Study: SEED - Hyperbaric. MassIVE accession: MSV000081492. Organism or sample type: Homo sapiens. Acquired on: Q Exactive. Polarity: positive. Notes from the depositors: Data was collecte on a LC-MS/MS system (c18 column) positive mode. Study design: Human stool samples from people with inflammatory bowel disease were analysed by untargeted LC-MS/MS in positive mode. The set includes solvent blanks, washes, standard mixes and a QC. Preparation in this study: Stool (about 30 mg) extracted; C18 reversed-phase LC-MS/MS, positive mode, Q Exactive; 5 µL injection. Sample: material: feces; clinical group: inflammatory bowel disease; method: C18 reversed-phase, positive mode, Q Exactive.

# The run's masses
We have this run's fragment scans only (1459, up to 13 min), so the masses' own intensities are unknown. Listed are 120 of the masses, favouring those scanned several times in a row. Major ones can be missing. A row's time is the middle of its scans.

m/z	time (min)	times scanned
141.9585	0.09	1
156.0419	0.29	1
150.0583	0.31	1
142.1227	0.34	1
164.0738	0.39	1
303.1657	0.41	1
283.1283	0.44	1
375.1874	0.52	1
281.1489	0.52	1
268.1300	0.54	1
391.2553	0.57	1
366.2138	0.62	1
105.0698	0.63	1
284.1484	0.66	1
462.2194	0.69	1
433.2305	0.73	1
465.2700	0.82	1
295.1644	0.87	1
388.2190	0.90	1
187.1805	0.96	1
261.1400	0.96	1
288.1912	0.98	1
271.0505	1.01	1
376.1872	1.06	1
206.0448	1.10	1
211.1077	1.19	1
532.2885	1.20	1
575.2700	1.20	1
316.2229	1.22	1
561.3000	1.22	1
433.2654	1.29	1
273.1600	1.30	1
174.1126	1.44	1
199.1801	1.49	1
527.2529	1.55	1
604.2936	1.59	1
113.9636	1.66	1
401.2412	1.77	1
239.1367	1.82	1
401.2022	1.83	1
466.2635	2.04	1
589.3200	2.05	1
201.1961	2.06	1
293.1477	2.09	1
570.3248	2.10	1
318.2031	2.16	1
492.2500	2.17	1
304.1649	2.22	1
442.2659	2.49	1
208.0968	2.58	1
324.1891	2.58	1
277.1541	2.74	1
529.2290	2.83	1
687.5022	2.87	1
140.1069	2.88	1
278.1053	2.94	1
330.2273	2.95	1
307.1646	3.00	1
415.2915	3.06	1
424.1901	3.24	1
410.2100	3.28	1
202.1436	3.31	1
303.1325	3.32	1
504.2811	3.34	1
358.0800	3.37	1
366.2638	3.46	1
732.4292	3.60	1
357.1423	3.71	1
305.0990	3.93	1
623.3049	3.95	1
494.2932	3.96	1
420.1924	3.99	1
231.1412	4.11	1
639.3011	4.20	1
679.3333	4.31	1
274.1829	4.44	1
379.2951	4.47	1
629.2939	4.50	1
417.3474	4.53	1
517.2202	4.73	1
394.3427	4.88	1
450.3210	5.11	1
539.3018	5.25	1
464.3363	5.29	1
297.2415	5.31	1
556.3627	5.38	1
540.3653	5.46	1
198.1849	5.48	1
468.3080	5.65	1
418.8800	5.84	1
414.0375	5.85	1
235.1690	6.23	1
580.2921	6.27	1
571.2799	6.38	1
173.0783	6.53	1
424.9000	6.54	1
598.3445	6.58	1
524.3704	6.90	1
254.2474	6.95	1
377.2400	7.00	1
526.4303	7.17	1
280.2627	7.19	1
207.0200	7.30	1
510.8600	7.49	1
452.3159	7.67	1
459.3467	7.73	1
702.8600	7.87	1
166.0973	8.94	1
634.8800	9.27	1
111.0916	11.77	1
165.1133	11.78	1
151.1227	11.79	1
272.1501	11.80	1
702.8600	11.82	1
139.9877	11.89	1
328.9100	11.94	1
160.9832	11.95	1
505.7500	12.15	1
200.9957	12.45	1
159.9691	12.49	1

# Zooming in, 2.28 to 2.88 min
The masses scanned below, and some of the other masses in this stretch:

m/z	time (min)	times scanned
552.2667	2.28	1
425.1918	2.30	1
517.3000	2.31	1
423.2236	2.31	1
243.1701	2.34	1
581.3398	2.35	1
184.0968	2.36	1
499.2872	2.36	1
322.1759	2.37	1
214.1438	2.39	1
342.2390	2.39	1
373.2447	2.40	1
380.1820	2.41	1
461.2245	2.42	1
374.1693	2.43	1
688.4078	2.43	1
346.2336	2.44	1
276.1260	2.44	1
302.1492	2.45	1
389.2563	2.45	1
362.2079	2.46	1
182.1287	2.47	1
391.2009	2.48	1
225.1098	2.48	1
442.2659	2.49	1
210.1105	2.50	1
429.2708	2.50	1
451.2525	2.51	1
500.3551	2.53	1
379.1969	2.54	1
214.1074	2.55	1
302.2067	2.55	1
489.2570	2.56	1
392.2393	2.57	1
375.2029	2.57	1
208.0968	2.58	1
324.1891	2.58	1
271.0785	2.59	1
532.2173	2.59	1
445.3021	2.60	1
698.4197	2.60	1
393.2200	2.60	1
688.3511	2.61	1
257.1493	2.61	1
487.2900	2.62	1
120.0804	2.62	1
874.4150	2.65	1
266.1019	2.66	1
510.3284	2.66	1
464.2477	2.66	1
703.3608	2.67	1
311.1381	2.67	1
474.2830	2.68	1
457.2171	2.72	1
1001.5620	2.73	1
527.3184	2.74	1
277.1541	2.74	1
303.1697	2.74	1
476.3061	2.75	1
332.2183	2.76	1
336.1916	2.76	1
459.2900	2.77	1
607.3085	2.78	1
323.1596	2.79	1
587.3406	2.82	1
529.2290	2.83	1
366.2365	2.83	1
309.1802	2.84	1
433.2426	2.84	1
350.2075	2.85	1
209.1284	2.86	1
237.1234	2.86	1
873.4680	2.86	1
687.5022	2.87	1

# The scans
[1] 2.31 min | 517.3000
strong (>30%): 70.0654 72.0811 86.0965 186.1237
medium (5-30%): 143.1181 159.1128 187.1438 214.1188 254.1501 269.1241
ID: Best ion formula, uncertain: C22H41N6O8+. Another ion of the same compound would help confirm this. Confidence 0.70.
Annotated peaks: 254.1501 C12H20N3O3+ | 214.1188 C9H16N3O3+ | 187.1438 C9H19N2O2+ | 186.1237 C8H16N3O2+ | 159.1128 C7H15N2O2+ | 143.1181 C7H15N2O+ | 86.0965 C5H12N+ | 72.0811 C4H10N+ | 70.0654 C4H8N+

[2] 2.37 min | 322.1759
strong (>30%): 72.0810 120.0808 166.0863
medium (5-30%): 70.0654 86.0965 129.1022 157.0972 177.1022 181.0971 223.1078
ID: Tentatively Val-Gly-Phe, CC(C)C(N)C(=O)NCC(=O)NC(Cc1ccccc1)C(=O)O or a related isomer (C16H23N3O4, [M+H]+). Confidence 0.65. Likely class: Polypeptides.
Annotated peaks: 223.1078 C11H15N2O3+ (C5H9NO lost) | 181.0971 C9H13N2O2+ | 177.1022 C10H13N2O+ | 166.0863 C9H12NO2+ | 157.0972 C7H13N2O2+ | 129.1022 C6H13N2O+ | 120.0808 C8H10N+ | 86.0965 C5H12N+ | 72.0810 C4H10N+ | 70.0654 C4H8N+

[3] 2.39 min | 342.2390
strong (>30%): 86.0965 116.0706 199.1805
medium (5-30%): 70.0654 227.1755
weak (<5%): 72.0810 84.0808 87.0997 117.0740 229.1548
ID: Tentatively Ile-Ile-Pro, CCC(C)C(N)C(=O)NC(C(=O)N1CCCC1C(=O)O)C(C)CC or a related isomer (C17H31N3O4, [M+H]+). Confidence 0.53. Likely class: Carboxylic acids and derivatives.
Chance of each structure for C17H31N3O4 [M+H]+: Ile-Ile-Pro, CCC(C)C(N)C(=O)NC(C(=O)N1CCCC1C(=O)O)C(C)CC 0.25 | Ile-Leu-Pro, CCC(C)C(N)C(=O)NC(CC(C)C)C(=O)N1CCCC1C(=O)O 0.08 | Leu-Ile-Pro, CCC(C)C(NC(=O)C(N)CC(C)C)C(=O)N1CCCC1C(=O)O 0.05 | Leu-Leu-Pro, CC(C)CC(N)C(=O)NC(CC(C)C)C(=O)N1CCCC1C(=O)O 0.05 | something else 0.57
Annotated peaks: 227.1755 C12H23N2O2+ | 199.1805 C11H23N2O+ | 116.0706 C5H10NO2+ | 86.0965 C5H12N+ | 72.0810 C4H10N+ | 70.0654 C4H8N+

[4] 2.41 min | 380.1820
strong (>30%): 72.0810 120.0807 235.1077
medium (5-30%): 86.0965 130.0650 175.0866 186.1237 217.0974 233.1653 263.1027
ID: Tentatively Asp-Phe-Val, CC(C)C(NC(=O)C(Cc1ccccc1)NC(=O)C(N)CC(=O)O)C(=O)O or a related isomer (C18H25N3O6, [M+H]+). Confidence 0.63. Likely class: Polypeptides.
Annotated peaks: 263.1027 C13H15N2O4+ | 235.1077 C12H15N2O3+ | 233.1653 C14H21N2O+ | 217.0974 C12H13N2O2+ | 186.1237 C8H16N3O2+ | 175.0866 C10H11N2O+ | 130.0650 C9H8N+ | 120.0807 C8H10N+ | 86.0965 C5H12N+ | 72.0810 C4H10N+

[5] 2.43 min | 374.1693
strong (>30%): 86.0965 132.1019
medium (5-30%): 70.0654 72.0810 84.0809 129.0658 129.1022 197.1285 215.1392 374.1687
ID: Fragments with one fitting formula: 132.1019 C6H14NO2+, 129.1022 C6H13N2O+, 129.0658 C5H9N2O2+, 86.0965 C5H12N+, 84.0809 C5H10N+, 72.0810 C4H10N+, 70.0654 C4H8N+. Possible markers: 86.0965 (leucine or isoleucine immonium), 84.0809 (lysine or pipecolate immonium), 70.0654 (proline immonium). Formula: undetermined. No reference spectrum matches.

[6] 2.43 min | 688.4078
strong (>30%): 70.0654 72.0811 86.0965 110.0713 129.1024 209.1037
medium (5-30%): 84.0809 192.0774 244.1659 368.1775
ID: Best ion formula, uncertain: C31H58N7O8S+. A better scan would help confirm this. Confidence 0.68.
Chance of each structure for C31H57N7O8S [M+H]+: CCC(C)C(NC(=O)C(NC(=O)C(N)C(C)C)C(C)O)C(=O)NC(CCSC)C(=O)N1CCCC1C(=O)NC(CCCCN)C(=O)O 0.13 | something else 0.87
Annotated peaks: 368.1775 C12H26N5O8+ | 244.1659 C11H22N3O3+ | 209.1037 C9H13N4O2+ | 192.0774 C9H10N3O2+ | 129.1024 C6H13N2O+ | 110.0713 C5H8N3+ | 86.0965 C5H12N+ | 84.0809 C5H10N+ | 72.0811 C4H10N+ | 70.0654 C4H8N+

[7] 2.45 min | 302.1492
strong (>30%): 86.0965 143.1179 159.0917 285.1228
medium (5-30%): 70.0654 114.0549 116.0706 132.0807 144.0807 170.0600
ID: [M+H]+ of C16H19N3O3; probably trp-pro, NC(Cc1c[nH]c2ccccc12)C(=O)N1CCCC1C(=O)O or a near isomer. Confidence 0.80. Likely class: Carboxylic acids and derivatives.
Annotated peaks: 285.1228 C16H17N2O3+ (NH3 lost) | 170.0600 C11H8NO+ | 159.0917 C10H11N2+ | 144.0807 C10H10N+ | 143.1179 C7H15N2O+ | 132.0807 C9H10N+ | 116.0706 C5H10NO2+ | 114.0549 C5H8NO2+ | 86.0965 C5H12N+ | 70.0654 C4H8N+

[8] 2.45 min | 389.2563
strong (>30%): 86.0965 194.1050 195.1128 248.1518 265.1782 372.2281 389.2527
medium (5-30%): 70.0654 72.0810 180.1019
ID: Fragments with one fitting formula: 86.0965 C5H12N+, 72.0810 C4H10N+, 70.0654 C4H8N+. Possible markers: 86.0965 (leucine or isoleucine immonium), 70.0654 (proline immonium). Formula: undetermined. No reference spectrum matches.

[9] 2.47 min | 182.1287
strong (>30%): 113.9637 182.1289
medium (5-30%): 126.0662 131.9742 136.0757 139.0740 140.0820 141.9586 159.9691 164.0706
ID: Best ion formula, uncertain: C9H16N3O+. The call may need more than this one scan.

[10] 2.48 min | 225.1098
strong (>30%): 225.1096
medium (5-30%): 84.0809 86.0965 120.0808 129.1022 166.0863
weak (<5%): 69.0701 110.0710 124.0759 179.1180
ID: Fragments with one fitting formula: 129.1022 C6H13N2O+, 120.0808 C8H10N+, 110.0710 C5H8N3+, 86.0965 C5H12N+, 84.0809 C5H10N+, 69.0701 C5H9+. Possible markers: 120.0808 (phenylalanine immonium), 86.0965 (leucine or isoleucine immonium), 84.0809 (lysine or pipecolate immonium). Formula: undetermined. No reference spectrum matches.

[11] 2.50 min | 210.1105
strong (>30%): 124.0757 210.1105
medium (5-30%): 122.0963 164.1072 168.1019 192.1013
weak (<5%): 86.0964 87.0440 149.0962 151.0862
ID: Fragments with one fitting formula: 151.0862 C8H11N2O+, 122.0963 C8H12N+, 87.0440 C4H7O2+, 86.0964 C5H12N+. Formula: undetermined. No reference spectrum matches.

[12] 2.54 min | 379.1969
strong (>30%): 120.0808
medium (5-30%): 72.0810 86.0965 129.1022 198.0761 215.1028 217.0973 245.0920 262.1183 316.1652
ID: [M+H]+ of C18H26N4O5; probably Phe-Asn-Val, CC(C)C(NC(=O)C(CC(N)=O)NC(=O)C(N)Cc1ccccc1)C(=O)O or a near isomer. Confidence 0.72. Likely class: Polypeptides.
Annotated peaks: 316.1652 C17H22N3O3+ (CH5NO2 lost) | 262.1183 C13H16N3O3+ | 245.0920 C13H13N2O3+ | 217.0973 C12H13N2O2+ | 215.1028 C9H15N2O4+ | 198.0761 C9H12NO4+ | 129.1022 C6H13N2O+ | 120.0808 C8H10N+ | 86.0965 C5H12N+ | 72.0810 C4H10N+

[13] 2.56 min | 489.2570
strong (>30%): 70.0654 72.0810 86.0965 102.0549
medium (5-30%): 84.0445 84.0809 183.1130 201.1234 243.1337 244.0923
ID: Ion C21H37N4O9+, likely [M+H]+ of C21H36N4O9; structure open. A better scan would help confirm this. Confidence 0.79.
Annotated peaks: 244.0923 C9H14N3O5+ | 243.1337 C11H19N2O4+ | 201.1234 C9H17N2O3+ | 183.1130 C9H15N2O2+ | 102.0549 C4H8NO2+ | 86.0965 C5H12N+ | 84.0809 C5H10N+ | 84.0445 C4H6NO+ | 72.0810 C4H10N+ | 70.0654 C4H8N+

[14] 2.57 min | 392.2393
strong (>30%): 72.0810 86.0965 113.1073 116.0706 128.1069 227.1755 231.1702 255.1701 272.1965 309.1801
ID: Fragments with one fitting formula: 128.1069 C7H14NO+, 116.0706 C5H10NO2+, 113.1073 C6H13N2+, 86.0965 C5H12N+, 72.0810 C4H10N+. Possible markers: 86.0965 (leucine or isoleucine immonium). Formula: undetermined. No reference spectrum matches.

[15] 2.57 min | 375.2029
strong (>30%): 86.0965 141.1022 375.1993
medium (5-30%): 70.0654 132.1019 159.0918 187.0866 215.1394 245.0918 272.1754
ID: Tentatively CCC(C)C(N)C(=O)NC(Cc1c[nH]c2ccccc12)C(=O)NCC(=O)O or a related isomer (C19H26N4O4, [M+H]+). Confidence 0.52. Likely class: Polypeptides.
Annotated peaks: 375.1993 precursor | 272.1754 C16H22N3O+ | 245.0918 C13H13N2O3+ | 215.1394 C10H19N2O3+ | 187.0866 C11H11N2O+ | 159.0918 C10H11N2+ | 141.1022 C7H13N2O+ | 132.1019 C6H14NO2+ | 86.0965 C5H12N+ | 70.0654 C4H8N+

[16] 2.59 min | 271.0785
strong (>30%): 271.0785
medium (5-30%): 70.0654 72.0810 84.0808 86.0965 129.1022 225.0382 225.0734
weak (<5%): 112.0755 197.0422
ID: Precursor loses CH2O2 to 225.0734. Fragments with one fitting formula: 112.0755 C6H10NO+, 84.0808 C5H10N+, 70.0654 C4H8N+. Possible markers: 84.0808 (lysine or pipecolate immonium), 70.0654 (proline immonium). Formula: undetermined. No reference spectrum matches.

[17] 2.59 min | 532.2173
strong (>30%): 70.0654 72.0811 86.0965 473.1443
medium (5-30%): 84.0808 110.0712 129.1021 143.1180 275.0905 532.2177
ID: Precursor loses C3H9N to 473.1443. Fragments with one fitting formula: 143.1180 C7H15N2O+, 129.1021 C6H13N2O+, 110.0712 C5H8N3+, 86.0965 C5H12N+, 84.0808 C5H10N+, 72.0811 C4H10N+, 70.0654 C4H8N+. Possible markers: 86.0965 (leucine or isoleucine immonium), 70.0654 (proline immonium). Formula: undetermined. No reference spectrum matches.

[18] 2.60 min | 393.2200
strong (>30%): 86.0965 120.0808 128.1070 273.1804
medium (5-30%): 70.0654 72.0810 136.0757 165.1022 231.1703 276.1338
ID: Fragments with one fitting formula: 165.1022 C9H13N2O+, 136.0757 C8H10NO+, 128.1070 C7H14NO+, 120.0808 C8H10N+, 86.0965 C5H12N+, 72.0810 C4H10N+, 70.0654 C4H8N+. Possible markers: 136.0757 (tyrosine immonium), 120.0808 (phenylalanine immonium), 86.0965 (leucine or isoleucine immonium). Ranked ion formulas (unconfirmed): C21H33N2O3S+ 0.34. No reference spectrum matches.

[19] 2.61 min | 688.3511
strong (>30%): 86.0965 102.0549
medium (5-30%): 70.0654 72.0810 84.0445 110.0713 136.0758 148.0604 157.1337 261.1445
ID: Fragments with one fitting formula: 157.1337 C8H17N2O+, 148.0604 C5H10NO4+, 136.0758 C8H10NO+, 110.0713 C5H8N3+, 102.0549 C4H8NO2+, 86.0965 C5H12N+, 84.0445 C4H6NO+, 72.0810 C4H10N+, 70.0654 C4H8N+. Possible markers: 110.0713 (histidine immonium), 86.0965 (leucine or isoleucine immonium), 84.0445 (glutamate or glutamine fragment). Formula: undetermined. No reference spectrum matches.

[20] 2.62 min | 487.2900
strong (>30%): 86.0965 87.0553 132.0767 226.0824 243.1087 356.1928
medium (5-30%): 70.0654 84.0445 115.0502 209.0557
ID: Fragments with one fitting formula: 115.0502 C4H7N2O2+, 87.0553 C3H7N2O+, 86.0965 C5H12N+, 84.0445 C4H6NO+, 70.0654 C4H8N+. Possible markers: 84.0445 (glutamate or glutamine fragment), 70.0654 (proline immonium). Formula: undetermined. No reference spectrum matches.

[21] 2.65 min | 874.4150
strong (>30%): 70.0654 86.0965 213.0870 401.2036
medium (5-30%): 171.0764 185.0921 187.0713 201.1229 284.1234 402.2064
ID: Ion C36H60N9O16+, likely [M+H]+ of C36H59N9O16; structure open. Confidence 0.72.
Annotated peaks: 284.1234 C12H18N3O5+ | 213.0870 C9H13N2O4+ | 201.1229 C9H17N2O3+ | 187.0713 C7H11N2O4+ | 185.0921 C8H13N2O3+ | 171.0764 C7H11N2O3+ | 86.0965 C5H12N+ | 70.0654 C4H8N+

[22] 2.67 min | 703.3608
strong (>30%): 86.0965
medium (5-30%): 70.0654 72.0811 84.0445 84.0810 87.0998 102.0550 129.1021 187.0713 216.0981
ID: Fragments with one fitting formula: 129.1021 C6H13N2O+, 102.0550 C4H8NO2+, 86.0965 C5H12N+, 84.0810 C5H10N+, 84.0445 C4H6NO+, 72.0811 C4H10N+, 70.0654 C4H8N+. Possible markers: 86.0965 (leucine or isoleucine immonium), 70.0654 (proline immonium). Formula: undetermined. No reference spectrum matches.

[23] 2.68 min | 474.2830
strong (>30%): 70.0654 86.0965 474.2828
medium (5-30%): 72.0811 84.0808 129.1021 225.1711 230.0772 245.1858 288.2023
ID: Fragments with one fitting formula: 129.1021 C6H13N2O+, 86.0965 C5H12N+, 84.0808 C5H10N+, 72.0811 C4H10N+, 70.0654 C4H8N+. Possible markers: 70.0654 (proline immonium). Formula: undetermined. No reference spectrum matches.

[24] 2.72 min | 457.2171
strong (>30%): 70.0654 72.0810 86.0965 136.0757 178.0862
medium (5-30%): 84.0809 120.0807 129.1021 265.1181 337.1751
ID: Ion C21H33N2O9+, likely [M+H]+ of C21H32N2O9; structure open. Confidence 0.72. Likely class: Carboxylic acids and derivatives.
Annotated peaks: 337.1751 C17H25N2O5+ | 265.1181 C13H17N2O4+ | 178.0862 C10H12NO2+ | 136.0757 C8H10NO+ | 129.1021 C6H13N2O+ | 120.0807 C8H10N+ | 86.0965 C5H12N+ | 84.0809 C5H10N+ | 72.0810 C4H10N+ | 70.0654 C4H8N+

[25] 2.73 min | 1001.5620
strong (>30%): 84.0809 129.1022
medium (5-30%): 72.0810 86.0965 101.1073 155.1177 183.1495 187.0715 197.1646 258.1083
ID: Best ion formula, uncertain: C43H77N12O15+. Confidence 0.85. Likely class: Polypeptides.
Annotated peaks: 258.1083 C10H16N3O5+ | 197.1646 C11H21N2O+ | 187.0715 C7H11N2O4+ | 183.1495 C10H19N2O+ | 155.1177 C8H15N2O+ | 129.1022 C6H13N2O+ | 101.1073 C5H13N2+ | 86.0965 C5H12N+ | 84.0809 C5H10N+ | 72.0810 C4H10N+

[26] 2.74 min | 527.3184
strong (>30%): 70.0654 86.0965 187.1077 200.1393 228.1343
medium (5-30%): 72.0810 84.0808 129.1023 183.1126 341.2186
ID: Ion C24H43N6O7+, likely [M+H]+ of C24H42N6O7; structure open. Confidence 0.79.
Annotated peaks: 341.2186 C16H29N4O4+ | 228.1343 C10H18N3O3+ | 200.1393 C9H18N3O2+ | 187.1077 C8H15N2O3+ | 183.1126 C9H15N2O2+ | 129.1023 C6H13N2O+ | 86.0965 C5H12N+ | 84.0808 C5H10N+ | 72.0810 C4H10N+ | 70.0654 C4H8N+

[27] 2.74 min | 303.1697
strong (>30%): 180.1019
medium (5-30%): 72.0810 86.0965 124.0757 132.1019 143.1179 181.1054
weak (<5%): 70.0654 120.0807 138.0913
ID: Best ion formula, uncertain: C17H23N2O3+. Another ion of the same compound would help confirm this. Confidence 0.59.
Annotated peaks: 180.1019 C10H14NO2+ | 143.1179 C7H15N2O+ | 132.1019 C6H14NO2+ | 124.0757 C7H10NO+ | 120.0807 C8H10N+ | 86.0965 C5H12N+ | 72.0810 C4H10N+ | 70.0654 C4H8N+

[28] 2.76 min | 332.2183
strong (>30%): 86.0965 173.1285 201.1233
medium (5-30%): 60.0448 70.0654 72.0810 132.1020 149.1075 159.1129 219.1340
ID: Ion C15H30N3O5+, likely [M+H]+ of C15H29N3O5; structure open. Confidence 0.97.
Chance of each structure for C15H29N3O5 [M+H]+: Ile-Ser-Ile, CCC(C)C(N)C(=O)NC(CO)C(=O)NC(C(=O)O)C(C)CC 0.11 | Leu-Ser-Leu, CC(C)CC(N)C(=O)NC(CO)C(=O)NC(CC(C)C)C(=O)O 0.06 | Ile-Ser-Leu, CCC(C)C(N)C(=O)NC(CO)C(=O)NC(CC(C)C)C(=O)O 0.04 | Leu-Ser-Ile, CCC(C)C(NC(=O)C(CO)NC(=O)C(N)CC(C)C)C(=O)O 0.04 | something else 0.75
Annotated peaks: 219.1340 C9H19N2O4+ | 201.1233 C9H17N2O3+ | 173.1285 C8H17N2O2+ | 159.1129 C7H15N2O2+ | 149.1075 C9H13N2+ | 132.1020 C6H14NO2+ | 86.0965 C5H12N+ | 72.0810 C4H10N+ | 70.0654 C4H8N+ | 60.0448 C2H6NO+

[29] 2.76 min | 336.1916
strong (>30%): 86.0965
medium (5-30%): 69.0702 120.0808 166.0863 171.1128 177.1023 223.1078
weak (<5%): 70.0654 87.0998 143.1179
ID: Tentatively Ile-Gly-Phe, CCC(C)C(N)C(=O)NCC(=O)NC(Cc1ccccc1)C(=O)O or a related isomer (C17H25N3O4, [M+H]+). Confidence 0.61. Likely class: Polypeptides.
Annotated peaks: 223.1078 C11H15N2O3+ | 177.1023 C10H13N2O+ | 171.1128 C8H15N2O2+ | 166.0863 C9H12NO2+ | 143.1179 C7H15N2O+ | 120.0808 C8H10N+ | 86.0965 C5H12N+ | 69.0702 C5H9+

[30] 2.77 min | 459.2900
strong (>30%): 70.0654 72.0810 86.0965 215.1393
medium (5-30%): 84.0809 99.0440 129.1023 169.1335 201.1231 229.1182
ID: Fragments with one fitting formula: 169.1335 C9H17N2O+, 129.1023 C6H13N2O+, 99.0440 C5H7O2+, 86.0965 C5H12N+, 84.0809 C5H10N+, 72.0810 C4H10N+, 70.0654 C4H8N+. Possible markers: 86.0965 (leucine or isoleucine immonium), 70.0654 (proline immonium). Formula: undetermined. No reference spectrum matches.

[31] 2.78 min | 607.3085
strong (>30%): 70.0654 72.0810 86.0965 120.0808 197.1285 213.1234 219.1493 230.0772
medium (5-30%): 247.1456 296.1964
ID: Ion C28H43N6O9+, likely [M+H]+ of C28H42N6O9; structure open. Confidence 0.93.
Chance of each structure for C28H42N6O9 [M+H]+: CCC(C)C(NC(=O)C(CC(=O)O)NC(=O)C(CC(N)=O)NC(=O)C(NC(=O)C(N)Cc1ccccc1)C(C)C)C(=O)O (in silico) 0.07 | CC(C)CC(NC(=O)C(CC(=O)O)NC(=O)C(CC(N)=O)NC(=O)C(NC(=O)C(N)Cc1ccccc1)C(C)C)C(=O)O (in silico) 0.04 | something else 0.89
Annotated peaks: 296.1964 C15H26N3O3+ | 230.0772 C8H12N3O5+ | 219.1493 C13H19N2O+ | 213.1234 C10H17N2O3+ | 197.1285 C10H17N2O2+ | 120.0808 C8H10N+ | 86.0965 C5H12N+ | 72.0810 C4H10N+ | 70.0654 C4H8N+

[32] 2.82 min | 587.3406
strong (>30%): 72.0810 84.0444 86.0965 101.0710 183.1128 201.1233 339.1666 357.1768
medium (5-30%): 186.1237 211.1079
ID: Ion C26H47N6O9+, likely [M+H]+ of C26H46N6O9; structure open. Confidence 0.78.
Annotated peaks: 357.1768 C15H25N4O6+ | 339.1666 C15H23N4O5+ | 211.1079 C10H15N2O3+ | 201.1233 C9H17N2O3+ | 186.1237 C8H16N3O2+ | 183.1128 C9H15N2O2+ | 101.0710 C4H9N2O+ | 86.0965 C5H12N+ | 84.0444 C4H6NO+ | 72.0810 C4H10N+

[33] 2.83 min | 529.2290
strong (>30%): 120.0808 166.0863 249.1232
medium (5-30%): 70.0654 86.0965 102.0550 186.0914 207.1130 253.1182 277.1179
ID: Ion C26H33N4O8+, likely [M+H]+ of C26H32N4O8; structure open. Confidence 0.98. Likely class: Polypeptides.
Chance of each structure for C26H32N4O8 [M+H]+: NC(Cc1ccccc1)C(=O)NC(CCC(=O)O)C(=O)NC(CO)C(=O)NC(Cc1ccccc1)C(=O)O (in silico) 0.22 | something else 0.78
Annotated peaks: 277.1179 C14H17N2O4+ | 253.1182 C12H17N2O4+ | 249.1232 C13H17N2O3+ | 207.1130 C11H15N2O2+ | 186.0914 C12H12NO+ | 166.0863 C9H12NO2+ | 120.0808 C8H10N+ | 102.0550 C4H8NO2+ | 86.0965 C5H12N+ | 70.0654 C4H8N+

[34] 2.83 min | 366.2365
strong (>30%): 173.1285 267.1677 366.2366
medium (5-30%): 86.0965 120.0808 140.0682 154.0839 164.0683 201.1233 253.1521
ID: Ion C17H33N3NaO4+, likely [M+Na]+ of C17H33N3O4; structure open. Confidence 0.94.
Annotated peaks: 366.2366 precursor | 267.1677 C12H24N2NaO3+ (C5H9NO lost) | 253.1521 C11H22N2NaO3+ | 201.1233 C9H17N2O3+ | 173.1285 C8H17N2O2+ | 164.0683 C7H11NNaO2+ | 154.0839 C6H13NNaO2+ | 140.0682 C5H11NNaO2+ | 120.0808 C8H10N+ | 86.0965 C5H12N+

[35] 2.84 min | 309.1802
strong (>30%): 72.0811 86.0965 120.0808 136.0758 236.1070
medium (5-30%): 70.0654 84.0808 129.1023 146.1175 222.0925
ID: Ion C16H25N2O4+, likely [M+H]+ of C16H24N2O4; structure open. Confidence 0.86. Likely class: Carboxylic acids and derivatives.
Annotated peaks: 146.1175 C7H16NO2+ | 136.0758 C8H10NO+ | 129.1023 C6H13N2O+ | 120.0808 C8H10N+ | 86.0965 C5H12N+ | 84.0808 C5H10N+ | 72.0811 C4H10N+ | 70.0654 C4H8N+

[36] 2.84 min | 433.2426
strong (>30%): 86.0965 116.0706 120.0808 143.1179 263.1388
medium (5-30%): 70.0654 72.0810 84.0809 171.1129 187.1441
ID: Ion C22H33N4O5+, likely [M+H]+ of C22H32N4O5; structure open. Confidence 0.99. Likely class: Polypeptides.
Chance of each structure for C22H32N4O5 [M+H]+: CC(N)C(=O)NC(C(=O)NC(Cc1ccccc1)C(=O)N1CCCC1C(=O)O)C(C)C (in silico) 0.14 | something else 0.86
Annotated peaks: 263.1388 C14H19N2O3+ | 187.1441 C9H19N2O2+ | 171.1129 C8H15N2O2+ | 143.1179 C7H15N2O+ | 120.0808 C8H10N+ | 116.0706 C5H10NO2+ | 86.0965 C5H12N+ | 84.0809 C5H10N+ | 72.0810 C4H10N+ | 70.0654 C4H8N+

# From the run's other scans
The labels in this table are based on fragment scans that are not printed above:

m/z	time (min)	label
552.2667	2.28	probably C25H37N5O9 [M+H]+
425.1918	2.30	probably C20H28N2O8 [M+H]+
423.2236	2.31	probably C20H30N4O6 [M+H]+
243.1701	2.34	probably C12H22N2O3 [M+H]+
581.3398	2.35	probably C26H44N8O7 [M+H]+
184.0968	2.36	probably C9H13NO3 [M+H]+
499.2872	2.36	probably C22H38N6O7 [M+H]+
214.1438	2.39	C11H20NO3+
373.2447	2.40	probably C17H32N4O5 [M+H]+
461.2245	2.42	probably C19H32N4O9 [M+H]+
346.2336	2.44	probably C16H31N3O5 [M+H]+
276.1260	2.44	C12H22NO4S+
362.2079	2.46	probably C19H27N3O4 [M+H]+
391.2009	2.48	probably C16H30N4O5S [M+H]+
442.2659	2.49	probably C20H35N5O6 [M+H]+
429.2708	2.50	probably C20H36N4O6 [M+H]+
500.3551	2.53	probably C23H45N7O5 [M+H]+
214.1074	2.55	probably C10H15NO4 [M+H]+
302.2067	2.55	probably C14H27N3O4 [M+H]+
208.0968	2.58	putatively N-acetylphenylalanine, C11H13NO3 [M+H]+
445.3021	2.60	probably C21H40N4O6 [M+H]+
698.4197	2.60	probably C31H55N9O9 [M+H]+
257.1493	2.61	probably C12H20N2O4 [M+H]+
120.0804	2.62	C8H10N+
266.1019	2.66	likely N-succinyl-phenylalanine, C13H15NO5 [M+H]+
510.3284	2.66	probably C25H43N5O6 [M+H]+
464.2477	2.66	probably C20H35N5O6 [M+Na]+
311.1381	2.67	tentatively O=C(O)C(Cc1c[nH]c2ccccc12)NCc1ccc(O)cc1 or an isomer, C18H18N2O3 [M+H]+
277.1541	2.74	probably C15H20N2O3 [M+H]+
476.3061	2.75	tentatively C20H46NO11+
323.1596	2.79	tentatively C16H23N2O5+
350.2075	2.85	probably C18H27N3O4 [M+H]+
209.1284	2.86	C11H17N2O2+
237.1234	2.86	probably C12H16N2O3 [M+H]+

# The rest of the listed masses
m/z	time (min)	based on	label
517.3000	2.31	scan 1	tentatively C22H41N6O8+
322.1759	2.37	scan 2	tentatively Val-Gly-Phe or an isomer, C16H23N3O4 [M+H]+
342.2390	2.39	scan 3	tentatively Ile-Ile-Pro or an isomer, C17H31N3O4 [M+H]+
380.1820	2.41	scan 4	tentatively Asp-Phe-Val or an isomer, C18H25N3O6 [M+H]+
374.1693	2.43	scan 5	unknown
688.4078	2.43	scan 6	tentatively C31H58N7O8S+
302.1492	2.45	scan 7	likely trp-pro or an isomer, C16H19N3O3 [M+H]+
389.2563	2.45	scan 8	unknown
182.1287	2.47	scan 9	tentatively C9H16N3O+
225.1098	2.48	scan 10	unknown
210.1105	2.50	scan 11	unknown
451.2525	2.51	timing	probably [M+Na]+ of the molecule that gives 429.2708 (C20H36N4O6)
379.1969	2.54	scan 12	likely Phe-Asn-Val or an isomer, C18H26N4O5 [M+H]+
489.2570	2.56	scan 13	probably C21H36N4O9 [M+H]+
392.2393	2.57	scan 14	unknown
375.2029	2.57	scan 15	tentatively CCC(C)C(N)C(=O)NC(Cc1c[nH]c2ccccc12)C(=O)NCC(=O)O or an isomer, C19H26N4O4 [M+H]+
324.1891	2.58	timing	probably [M+Na]+ of the molecule that gives 302.2067 (C14H27N3O4)
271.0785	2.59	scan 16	unknown
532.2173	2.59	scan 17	unknown
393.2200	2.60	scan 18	unknown
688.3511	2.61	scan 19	unknown
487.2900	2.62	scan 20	unknown
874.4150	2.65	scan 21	probably C36H59N9O16 [M+H]+
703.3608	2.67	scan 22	unknown
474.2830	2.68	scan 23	unknown
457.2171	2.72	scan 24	probably C21H32N2O9 [M+H]+
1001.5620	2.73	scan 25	tentatively C43H77N12O15+
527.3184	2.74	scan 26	probably C24H42N6O7 [M+H]+
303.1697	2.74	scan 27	tentatively C17H23N2O3+
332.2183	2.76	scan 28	probably C15H29N3O5 [M+H]+
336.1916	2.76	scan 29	tentatively Ile-Gly-Phe or an isomer, C17H25N3O4 [M+H]+
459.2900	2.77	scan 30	unknown
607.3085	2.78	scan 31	probably C28H42N6O9 [M+H]+
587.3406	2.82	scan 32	probably C26H46N6O9 [M+H]+
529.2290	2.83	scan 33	probably C26H32N4O8 [M+H]+
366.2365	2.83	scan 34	probably C17H33N3O4 [M+Na]+
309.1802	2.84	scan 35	probably C16H24N2O4 [M+H]+
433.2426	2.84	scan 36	probably C22H32N4O5 [M+H]+
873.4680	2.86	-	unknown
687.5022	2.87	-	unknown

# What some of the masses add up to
- At 2.50 min, 2 masses probably come from one molecule, C20H36N4O6: 429.2708 [M+H]+ and 451.2525 [M+Na]+.
- At 2.55 min, 2 masses probably come from one molecule, C14H27N3O4: 302.2067 [M+H]+ and 324.1891 [M+Na]+.